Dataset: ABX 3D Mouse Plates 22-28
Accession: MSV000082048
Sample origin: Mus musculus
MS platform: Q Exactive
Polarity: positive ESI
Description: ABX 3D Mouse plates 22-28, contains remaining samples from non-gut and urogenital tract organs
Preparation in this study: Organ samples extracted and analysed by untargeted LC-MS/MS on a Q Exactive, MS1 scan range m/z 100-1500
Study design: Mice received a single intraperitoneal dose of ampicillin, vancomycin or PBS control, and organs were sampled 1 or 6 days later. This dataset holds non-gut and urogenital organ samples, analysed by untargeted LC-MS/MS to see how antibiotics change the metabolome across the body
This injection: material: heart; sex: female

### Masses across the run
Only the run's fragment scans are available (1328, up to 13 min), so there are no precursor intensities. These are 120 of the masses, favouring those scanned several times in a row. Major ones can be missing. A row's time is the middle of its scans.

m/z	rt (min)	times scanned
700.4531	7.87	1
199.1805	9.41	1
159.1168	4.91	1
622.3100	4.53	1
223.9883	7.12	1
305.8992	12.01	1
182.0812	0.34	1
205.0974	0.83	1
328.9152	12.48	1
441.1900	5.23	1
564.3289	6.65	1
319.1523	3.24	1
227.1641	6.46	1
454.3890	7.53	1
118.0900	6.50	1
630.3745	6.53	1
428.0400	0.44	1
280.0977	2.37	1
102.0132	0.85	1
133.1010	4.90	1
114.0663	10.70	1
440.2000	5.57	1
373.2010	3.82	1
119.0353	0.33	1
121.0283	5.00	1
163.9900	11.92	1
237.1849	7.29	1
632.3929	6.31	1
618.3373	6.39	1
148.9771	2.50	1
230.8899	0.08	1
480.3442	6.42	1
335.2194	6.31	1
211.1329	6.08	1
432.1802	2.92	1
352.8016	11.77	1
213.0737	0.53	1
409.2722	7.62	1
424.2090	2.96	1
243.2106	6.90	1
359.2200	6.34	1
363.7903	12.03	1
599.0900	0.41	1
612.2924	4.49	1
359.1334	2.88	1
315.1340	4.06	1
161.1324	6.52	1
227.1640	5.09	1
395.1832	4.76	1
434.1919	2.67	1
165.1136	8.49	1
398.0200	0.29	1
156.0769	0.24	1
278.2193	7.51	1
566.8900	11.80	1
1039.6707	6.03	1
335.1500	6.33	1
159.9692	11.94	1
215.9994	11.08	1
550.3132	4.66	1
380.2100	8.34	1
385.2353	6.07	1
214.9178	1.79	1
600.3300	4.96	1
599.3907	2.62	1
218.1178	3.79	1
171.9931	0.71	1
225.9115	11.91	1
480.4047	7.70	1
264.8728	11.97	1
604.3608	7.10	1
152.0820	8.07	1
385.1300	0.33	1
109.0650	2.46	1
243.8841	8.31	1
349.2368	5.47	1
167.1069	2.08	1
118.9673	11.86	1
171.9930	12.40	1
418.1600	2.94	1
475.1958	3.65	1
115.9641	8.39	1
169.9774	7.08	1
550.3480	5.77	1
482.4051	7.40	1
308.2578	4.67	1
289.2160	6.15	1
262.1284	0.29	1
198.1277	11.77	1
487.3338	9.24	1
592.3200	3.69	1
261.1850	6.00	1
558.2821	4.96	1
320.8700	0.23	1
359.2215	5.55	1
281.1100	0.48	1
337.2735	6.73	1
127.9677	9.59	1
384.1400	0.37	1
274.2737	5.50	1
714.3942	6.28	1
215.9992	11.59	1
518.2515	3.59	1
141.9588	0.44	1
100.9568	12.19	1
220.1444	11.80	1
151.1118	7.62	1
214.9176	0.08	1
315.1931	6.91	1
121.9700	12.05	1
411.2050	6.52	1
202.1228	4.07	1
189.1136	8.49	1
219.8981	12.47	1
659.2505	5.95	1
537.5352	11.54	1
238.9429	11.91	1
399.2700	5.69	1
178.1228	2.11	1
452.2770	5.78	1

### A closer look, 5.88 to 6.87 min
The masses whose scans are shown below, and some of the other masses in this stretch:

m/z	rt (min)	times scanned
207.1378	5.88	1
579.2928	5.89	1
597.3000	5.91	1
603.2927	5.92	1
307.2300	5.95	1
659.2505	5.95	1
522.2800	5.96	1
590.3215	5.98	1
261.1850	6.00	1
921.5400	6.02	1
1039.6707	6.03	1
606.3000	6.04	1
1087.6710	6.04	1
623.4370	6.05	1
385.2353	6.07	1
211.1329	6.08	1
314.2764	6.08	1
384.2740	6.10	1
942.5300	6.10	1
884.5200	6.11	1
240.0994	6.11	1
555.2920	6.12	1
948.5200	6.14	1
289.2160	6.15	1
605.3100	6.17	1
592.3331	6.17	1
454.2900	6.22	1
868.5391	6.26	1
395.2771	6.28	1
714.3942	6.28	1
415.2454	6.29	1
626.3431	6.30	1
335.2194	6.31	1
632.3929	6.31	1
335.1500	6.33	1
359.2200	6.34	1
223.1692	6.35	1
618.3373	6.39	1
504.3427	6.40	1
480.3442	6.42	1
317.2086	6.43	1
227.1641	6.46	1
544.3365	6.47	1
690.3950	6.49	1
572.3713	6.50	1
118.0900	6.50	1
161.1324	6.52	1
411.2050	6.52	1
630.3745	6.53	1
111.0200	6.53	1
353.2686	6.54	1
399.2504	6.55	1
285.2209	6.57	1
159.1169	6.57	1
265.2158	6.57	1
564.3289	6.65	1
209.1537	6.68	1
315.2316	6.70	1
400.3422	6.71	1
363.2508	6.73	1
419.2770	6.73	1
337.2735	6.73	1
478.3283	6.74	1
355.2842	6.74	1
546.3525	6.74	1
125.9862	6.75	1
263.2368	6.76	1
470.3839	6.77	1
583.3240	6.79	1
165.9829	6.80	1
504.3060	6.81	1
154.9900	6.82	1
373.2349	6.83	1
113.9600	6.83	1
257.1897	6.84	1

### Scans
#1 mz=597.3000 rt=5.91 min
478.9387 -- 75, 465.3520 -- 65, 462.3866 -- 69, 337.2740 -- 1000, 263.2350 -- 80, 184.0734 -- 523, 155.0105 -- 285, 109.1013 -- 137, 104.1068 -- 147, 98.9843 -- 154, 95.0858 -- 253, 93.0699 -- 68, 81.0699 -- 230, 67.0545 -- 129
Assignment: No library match. No confident formula. Small ions: 109.1013 C8H13+, 104.1068 C5H14NO+, 95.0858 C7H11+, 93.0699 C7H9+, 81.0699 C6H9+, 67.0545 C5H7+.

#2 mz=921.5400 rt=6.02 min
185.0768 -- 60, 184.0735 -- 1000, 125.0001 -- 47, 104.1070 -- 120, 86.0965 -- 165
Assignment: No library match. No confident formula. Small ions: 104.1070 C5H14NO+, 86.0965 C5H12N+.

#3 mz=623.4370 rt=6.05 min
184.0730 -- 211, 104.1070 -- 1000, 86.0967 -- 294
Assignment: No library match. No confident formula. Small ions: 104.1070 C5H14NO+, 86.0967 C5H12N+. Often a marker: 104.1070 (choline); isomers are possible.

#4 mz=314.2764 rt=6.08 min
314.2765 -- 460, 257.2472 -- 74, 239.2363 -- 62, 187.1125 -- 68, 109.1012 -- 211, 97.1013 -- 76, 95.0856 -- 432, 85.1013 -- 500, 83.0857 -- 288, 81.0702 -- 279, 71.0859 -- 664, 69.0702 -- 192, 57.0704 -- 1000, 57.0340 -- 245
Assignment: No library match. No confident formula. Small ions: 109.1012 C8H13+, 97.1013 C7H13+, 95.0856 C7H11+, 85.1013 C6H13+, 83.0857 C6H11+, 81.0702 C6H9+, 71.0859 C5H11+, 69.0702 C5H9+, 57.0704 C4H9+, 57.0340 C3H5O+.

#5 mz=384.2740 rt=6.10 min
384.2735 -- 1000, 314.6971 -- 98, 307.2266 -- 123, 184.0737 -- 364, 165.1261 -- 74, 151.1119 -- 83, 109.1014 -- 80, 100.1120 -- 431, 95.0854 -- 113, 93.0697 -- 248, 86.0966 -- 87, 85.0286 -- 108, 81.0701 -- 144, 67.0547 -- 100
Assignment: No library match. No confident formula. Small ions: 151.1119 C10H15O+, 109.1014 C8H13+, 100.1120 C6H14N+, 95.0854 C7H11+, 93.0697 C7H9+, 86.0966 C5H12N+, 85.0286 C4H5O2+, 81.0701 C6H9+, 67.0547 C5H7+.

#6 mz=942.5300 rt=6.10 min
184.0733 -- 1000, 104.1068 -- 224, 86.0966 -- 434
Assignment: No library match. No confident formula. Small ions: 104.1068 C5H14NO+, 86.0966 C5H12N+. Often a marker: 104.1068 (choline); isomers are possible.

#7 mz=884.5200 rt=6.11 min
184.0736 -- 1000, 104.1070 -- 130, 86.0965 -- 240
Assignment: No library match. No confident formula. Small ions: 104.1070 C5H14NO+, 86.0965 C5H12N+.

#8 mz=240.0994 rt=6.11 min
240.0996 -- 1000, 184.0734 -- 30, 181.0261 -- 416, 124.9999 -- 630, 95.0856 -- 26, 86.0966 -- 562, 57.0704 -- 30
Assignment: [M]+ of C8H19NO5P; a weak lead is C[N+](C)(C)CCOP(=O)(O)OCCC=O or something close to it. Confidence 0.50.
Peaks: 57.0704: C4H9+ (loss of C4H10NO5P); 86.0966: C5H12N+ (loss of C3H7O5P); 95.0856: C7H11+; 124.9999: C2H6O4P+ (loss of C6H13NO); 181.0261: C5H10O5P+ (loss of C3H9N); 184.0734: C5H15NO4P+ (loss of C3H4O); 240.0996: C8H19NO5P+ precursor

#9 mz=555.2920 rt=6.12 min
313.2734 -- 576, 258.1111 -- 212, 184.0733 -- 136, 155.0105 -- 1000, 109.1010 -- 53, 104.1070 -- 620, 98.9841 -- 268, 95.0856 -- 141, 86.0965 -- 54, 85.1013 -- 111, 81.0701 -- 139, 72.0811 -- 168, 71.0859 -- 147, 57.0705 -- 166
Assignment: Probably LPI 16:0, C25H49O12P, as [M+H-H2O]+. Confidence 0.79.
Peaks: 57.0705: C4H9+; 71.0859: C5H11+; 81.0701: C6H9+; 85.1013: C6H13+; 95.0856: C7H11+; 98.9841: H4O4P+; 109.1010: C8H13+; 155.0105: C3H8O5P+; 313.2734: C19H37O3+

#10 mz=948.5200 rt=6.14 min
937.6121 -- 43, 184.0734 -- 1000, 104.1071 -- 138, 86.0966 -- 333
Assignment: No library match. No confident formula. Small ions: 104.1071 C5H14NO+, 86.0966 C5H12N+.

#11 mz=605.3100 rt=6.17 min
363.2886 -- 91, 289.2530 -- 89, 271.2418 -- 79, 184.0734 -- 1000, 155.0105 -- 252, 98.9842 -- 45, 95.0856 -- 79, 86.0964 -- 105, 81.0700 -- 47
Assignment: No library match. No confident formula. Small ions: 95.0856 C7H11+, 86.0964 C5H12N+.

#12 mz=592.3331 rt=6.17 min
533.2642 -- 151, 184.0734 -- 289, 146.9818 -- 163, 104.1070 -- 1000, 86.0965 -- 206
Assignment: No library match. No confident formula. Small ions: 104.1070 C5H14NO+, 86.0965 C5H12N+. Often a marker: 104.1070 (choline); isomers are possible.

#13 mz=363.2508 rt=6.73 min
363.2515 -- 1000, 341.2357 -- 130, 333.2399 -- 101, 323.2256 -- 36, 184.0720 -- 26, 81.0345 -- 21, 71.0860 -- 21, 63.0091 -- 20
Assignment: Best ion formula, uncertain: C20H36NaO4+.

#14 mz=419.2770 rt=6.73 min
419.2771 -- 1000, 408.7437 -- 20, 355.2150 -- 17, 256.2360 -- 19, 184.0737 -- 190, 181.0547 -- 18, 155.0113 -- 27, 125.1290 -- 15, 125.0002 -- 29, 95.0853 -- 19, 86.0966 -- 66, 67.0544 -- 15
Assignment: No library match. No confident formula. Small ions: 95.0853 C7H11+, 86.0966 C5H12N+, 67.0544 C5H7+.

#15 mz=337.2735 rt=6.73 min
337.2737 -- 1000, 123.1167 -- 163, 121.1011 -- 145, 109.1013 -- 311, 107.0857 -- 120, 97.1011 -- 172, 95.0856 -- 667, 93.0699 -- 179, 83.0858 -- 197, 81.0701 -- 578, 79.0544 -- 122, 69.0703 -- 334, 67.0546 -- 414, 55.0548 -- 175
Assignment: The ion is C21H37O3+. May be an in-source fragment. Confidence 1.00.
Peaks: 55.0548: C4H7+; 67.0546: C5H7+; 69.0703: C5H9+; 79.0544: C6H7+; 81.0701: C6H9+; 83.0858: C6H11+; 93.0699: C7H9+; 95.0856: C7H11+; 97.1011: C7H13+; 107.0857: C8H11+; 109.1013: C8H13+; 121.1011: C9H13+; 123.1167: C9H15+; 337.2737: C21H37O3+ precursor

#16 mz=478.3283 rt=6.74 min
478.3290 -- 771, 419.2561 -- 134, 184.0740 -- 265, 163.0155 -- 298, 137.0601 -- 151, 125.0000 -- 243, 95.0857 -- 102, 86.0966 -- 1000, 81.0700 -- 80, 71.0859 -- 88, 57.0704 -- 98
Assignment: Probably LPC 16:0, C24H50NO7P, as [M+H-H2O]+. Confidence 0.80.
Peaks: 57.0704: C4H9+; 71.0859: C5H11+; 81.0700: C6H9+; 86.0966: C5H12N+; 95.0857: C7H11+; 125.0000: C2H6O4P+; 137.0601: C8H9O2+; 163.0155: C5H8O4P+; 184.0740: C5H15NO4P+; 419.2561: C21H40O6P+ (loss of C3H9N); 478.3290: C24H49NO6P+ precursor

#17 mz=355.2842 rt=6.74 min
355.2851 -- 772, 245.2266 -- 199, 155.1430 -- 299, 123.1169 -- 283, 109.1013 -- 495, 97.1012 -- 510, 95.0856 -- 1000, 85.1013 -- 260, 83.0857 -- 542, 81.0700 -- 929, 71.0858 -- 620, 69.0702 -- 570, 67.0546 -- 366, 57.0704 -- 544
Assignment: The ion is C21H39O4+. Confidence 1.00.
Peaks: 57.0704: C4H9+; 67.0546: C5H7+; 69.0702: C5H9+; 71.0858: C5H11+; 81.0700: C6H9+; 83.0857: C6H11+; 85.1013: C6H13+; 95.0856: C7H11+; 97.1012: C7H13+; 109.1013: C8H13+; 123.1169: C9H15+; 155.1430: C10H19O+; 245.2266: C18H29+; 355.2851: C21H39O4+ precursor

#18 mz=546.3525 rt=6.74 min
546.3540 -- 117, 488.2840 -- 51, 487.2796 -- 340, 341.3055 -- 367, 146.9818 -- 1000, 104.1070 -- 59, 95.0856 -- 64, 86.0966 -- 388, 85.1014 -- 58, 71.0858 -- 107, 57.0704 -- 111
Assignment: Ion C26H54NNaO7P+, likely [M+Na]+ of C26H54NO7P; structure open. Confidence 1.00.
Peaks: 57.0704: C4H9+; 71.0858: C5H11+; 85.1014: C6H13+; 86.0966: C5H12N+; 95.0856: C7H11+; 104.1070: C5H14NO+; 146.9818: C2H5NaO4P+; 341.3055: C21H41O3+; 487.2796: C23H45NaO7P+ (loss of C3H9N); 546.3540: C26H54NNaO7P+ precursor

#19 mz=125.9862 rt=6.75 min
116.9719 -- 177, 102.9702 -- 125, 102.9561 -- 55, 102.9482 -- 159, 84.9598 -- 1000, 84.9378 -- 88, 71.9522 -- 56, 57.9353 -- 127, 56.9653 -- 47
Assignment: Reads as inorganic or metal-containing ion. Confidence 0.80.

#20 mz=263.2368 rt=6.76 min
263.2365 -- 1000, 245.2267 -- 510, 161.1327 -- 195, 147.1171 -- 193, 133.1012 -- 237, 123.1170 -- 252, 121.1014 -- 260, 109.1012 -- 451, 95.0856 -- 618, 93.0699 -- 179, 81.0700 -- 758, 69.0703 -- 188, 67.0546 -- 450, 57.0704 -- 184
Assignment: The ion is C18H31O+. Confidence 1.00. Likely class: Fatty Acyls.
Peaks: 57.0704: C4H9+; 67.0546: C5H7+ (loss of C13H24O); 69.0703: C5H9+ (loss of C13H22O); 81.0700: C6H9+ (loss of C12H22O); 93.0699: C7H9+ (loss of C11H22O); 95.0856: C7H11+ (loss of C11H20O); 109.1012: C8H13+ (loss of C10H18O); 121.1014: C9H13+ (loss of C9H18O); 123.1170: C9H15+ (loss of C9H16O); 133.1012: C10H13+ (loss of C8H18O); 147.1171: C11H15+ (loss of C7H16O); 161.1327: C12H17+ (loss of C6H14O); 245.2267: C18H29+ (loss of H2O); 263.2365: C18H31O+ precursor

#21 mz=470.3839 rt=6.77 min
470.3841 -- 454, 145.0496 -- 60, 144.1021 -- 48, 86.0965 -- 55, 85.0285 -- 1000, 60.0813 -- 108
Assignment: acylcarnitine; CAR 20:1;O; C27H51NO5; [M+H]+.
Peaks: 60.0813: C3H10N+; 85.0285: C4H5O2+; 86.0965: C5H12N+; 144.1021: C7H14NO2+; 145.0496: C6H9O4+; 470.3841: C27H52NO5+ precursor

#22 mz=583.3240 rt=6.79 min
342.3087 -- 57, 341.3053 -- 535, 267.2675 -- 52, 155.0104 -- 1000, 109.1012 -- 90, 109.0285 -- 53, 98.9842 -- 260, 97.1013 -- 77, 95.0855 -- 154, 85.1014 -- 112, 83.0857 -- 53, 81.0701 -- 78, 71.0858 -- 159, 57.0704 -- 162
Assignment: Probably LPI 18:0, C27H53O12P, as [M+H-H2O]+. Confidence 0.84.
Peaks: 57.0704: C4H9+; 71.0858: C5H11+; 81.0701: C6H9+; 83.0857: C6H11+; 85.1014: C6H13+; 95.0855: C7H11+; 97.1013: C7H13+; 98.9842: H4O4P+; 109.0285: C6H5O2+; 109.1012: C8H13+; 155.0104: C3H8O5P+; 267.2675: C18H35O+; 341.3053: C21H41O3+

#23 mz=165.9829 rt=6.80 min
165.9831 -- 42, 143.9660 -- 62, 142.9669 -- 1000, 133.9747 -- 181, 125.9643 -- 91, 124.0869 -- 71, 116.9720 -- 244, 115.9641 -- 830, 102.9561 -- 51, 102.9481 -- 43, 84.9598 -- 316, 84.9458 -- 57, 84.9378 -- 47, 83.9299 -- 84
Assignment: Reads as inorganic or metal-containing ion. Confidence 0.80.

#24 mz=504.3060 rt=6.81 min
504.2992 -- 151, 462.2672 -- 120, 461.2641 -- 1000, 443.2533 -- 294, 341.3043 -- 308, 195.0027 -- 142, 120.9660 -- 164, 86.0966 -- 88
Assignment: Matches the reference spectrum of LPE 18:0: C23H48NO7P, ion [M+Na]+. (lysophosphatidylethanolamine).
Peaks: 195.0027: C3H9NaO6P+; 341.3043: C21H41O3+ (loss of C2H7NNaO4P); 443.2533: C21H41NaO6P+ (loss of C2H7NO); 461.2641: C21H43NaO7P+ (loss of C2H5N)

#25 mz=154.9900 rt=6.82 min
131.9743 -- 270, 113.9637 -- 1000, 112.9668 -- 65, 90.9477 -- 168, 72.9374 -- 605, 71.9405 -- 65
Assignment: Reads as inorganic or metal-containing ion. Confidence 0.80.

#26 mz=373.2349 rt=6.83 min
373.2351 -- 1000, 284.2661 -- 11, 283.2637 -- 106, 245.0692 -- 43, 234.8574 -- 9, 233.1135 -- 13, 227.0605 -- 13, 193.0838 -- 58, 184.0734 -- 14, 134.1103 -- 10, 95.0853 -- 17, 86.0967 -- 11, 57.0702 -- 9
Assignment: Best ion formula, uncertain: C21H34NaO4+. This scan alone may not settle the call.

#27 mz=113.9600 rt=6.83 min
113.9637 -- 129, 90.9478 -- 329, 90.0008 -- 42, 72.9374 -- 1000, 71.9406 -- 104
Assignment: Reads as inorganic or metal-containing ion. Confidence 0.80.

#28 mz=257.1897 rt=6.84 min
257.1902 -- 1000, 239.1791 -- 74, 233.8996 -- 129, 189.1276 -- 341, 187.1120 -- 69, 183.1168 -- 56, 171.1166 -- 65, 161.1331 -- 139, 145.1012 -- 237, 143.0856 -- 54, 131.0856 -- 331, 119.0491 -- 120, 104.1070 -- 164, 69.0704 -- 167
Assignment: The ion is C18H25O+. Confidence 0.99.
Peaks: 69.0704: C5H9+ (loss of C13H16O); 119.0491: C8H7O+ (loss of C10H18); 131.0856: C10H11+ (loss of C8H14O); 143.0856: C11H11+ (loss of C7H14O); 145.1012: C11H13+ (loss of C7H12O); 161.1331: C12H17+ (loss of C6H8O); 171.1166: C13H15+ (loss of C5H10O); 183.1168: C14H15+ (loss of C4H10O); 187.1120: C13H15O+ (loss of C5H10); 189.1276: C13H17O+ (loss of C5H8); 239.1791: C18H23+ (loss of H2O); 257.1902: C18H25O+ precursor

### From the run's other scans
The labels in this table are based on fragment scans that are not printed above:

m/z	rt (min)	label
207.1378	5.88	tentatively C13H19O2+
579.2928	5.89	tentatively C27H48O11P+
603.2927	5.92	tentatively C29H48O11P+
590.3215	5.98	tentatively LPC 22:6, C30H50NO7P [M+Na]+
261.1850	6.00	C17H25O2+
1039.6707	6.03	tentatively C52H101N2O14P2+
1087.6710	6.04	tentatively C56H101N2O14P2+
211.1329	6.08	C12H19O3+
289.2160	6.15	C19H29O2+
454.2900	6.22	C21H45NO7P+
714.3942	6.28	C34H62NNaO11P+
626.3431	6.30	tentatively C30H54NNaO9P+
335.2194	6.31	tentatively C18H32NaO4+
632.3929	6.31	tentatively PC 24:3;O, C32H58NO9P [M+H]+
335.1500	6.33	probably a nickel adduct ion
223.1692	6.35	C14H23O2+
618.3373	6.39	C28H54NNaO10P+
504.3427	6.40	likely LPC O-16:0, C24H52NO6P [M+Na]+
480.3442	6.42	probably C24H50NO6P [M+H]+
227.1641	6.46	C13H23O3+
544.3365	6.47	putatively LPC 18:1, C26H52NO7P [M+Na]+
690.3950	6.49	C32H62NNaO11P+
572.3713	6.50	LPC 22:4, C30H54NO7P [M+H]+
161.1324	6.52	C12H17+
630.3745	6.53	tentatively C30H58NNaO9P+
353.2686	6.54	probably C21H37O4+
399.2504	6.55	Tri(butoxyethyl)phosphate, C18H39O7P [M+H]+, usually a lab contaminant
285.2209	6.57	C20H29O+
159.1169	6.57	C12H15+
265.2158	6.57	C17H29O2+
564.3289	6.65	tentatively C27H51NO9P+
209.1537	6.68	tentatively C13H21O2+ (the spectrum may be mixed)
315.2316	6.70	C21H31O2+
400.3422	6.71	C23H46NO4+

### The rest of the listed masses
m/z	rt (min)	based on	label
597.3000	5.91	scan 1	not assigned
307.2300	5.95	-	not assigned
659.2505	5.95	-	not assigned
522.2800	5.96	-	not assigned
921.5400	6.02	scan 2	not assigned
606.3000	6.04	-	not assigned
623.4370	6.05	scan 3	not assigned
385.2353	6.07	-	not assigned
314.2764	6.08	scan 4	not assigned
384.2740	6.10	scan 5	not assigned
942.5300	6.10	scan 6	not assigned
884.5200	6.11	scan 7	not assigned
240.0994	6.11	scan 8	tentatively C[N+](C)(C)CCOP(=O)(O)OCCC=O or an isomer, C8H19NO5P [M]+
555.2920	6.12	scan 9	likely LPI 16:0, C25H49O12P [M+H-H2O]+
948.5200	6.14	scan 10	not assigned
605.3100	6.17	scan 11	not assigned
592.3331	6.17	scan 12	not assigned
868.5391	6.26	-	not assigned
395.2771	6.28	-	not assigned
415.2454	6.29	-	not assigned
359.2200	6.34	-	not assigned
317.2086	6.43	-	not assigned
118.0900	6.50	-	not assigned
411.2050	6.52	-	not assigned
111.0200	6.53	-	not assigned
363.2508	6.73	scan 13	tentatively C20H36NaO4+
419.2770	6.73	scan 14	not assigned
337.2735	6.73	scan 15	C21H37O3+
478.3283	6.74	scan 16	likely LPC 16:0, C24H50NO7P [M+H-H2O]+
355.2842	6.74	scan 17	C21H39O4+
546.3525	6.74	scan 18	probably C26H54NO7P [M+Na]+
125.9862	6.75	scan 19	probably an inorganic or metal-containing ion
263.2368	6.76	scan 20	C18H31O+
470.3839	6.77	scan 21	CAR 20:1;O, C27H51NO5 [M+H]+
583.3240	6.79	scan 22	likely LPI 18:0, C27H53O12P [M+H-H2O]+
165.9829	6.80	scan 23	probably an inorganic or metal-containing ion
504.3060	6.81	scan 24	putatively LPE 18:0, C23H48NO7P [M+Na]+
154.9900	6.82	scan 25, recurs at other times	probably an inorganic or metal-containing ion (perhaps background, or a peak's tail)
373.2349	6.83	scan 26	tentatively C21H34NaO4+
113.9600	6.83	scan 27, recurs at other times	probably an inorganic or metal-containing ion (perhaps background, or a peak's tail)
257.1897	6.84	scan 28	C18H25O+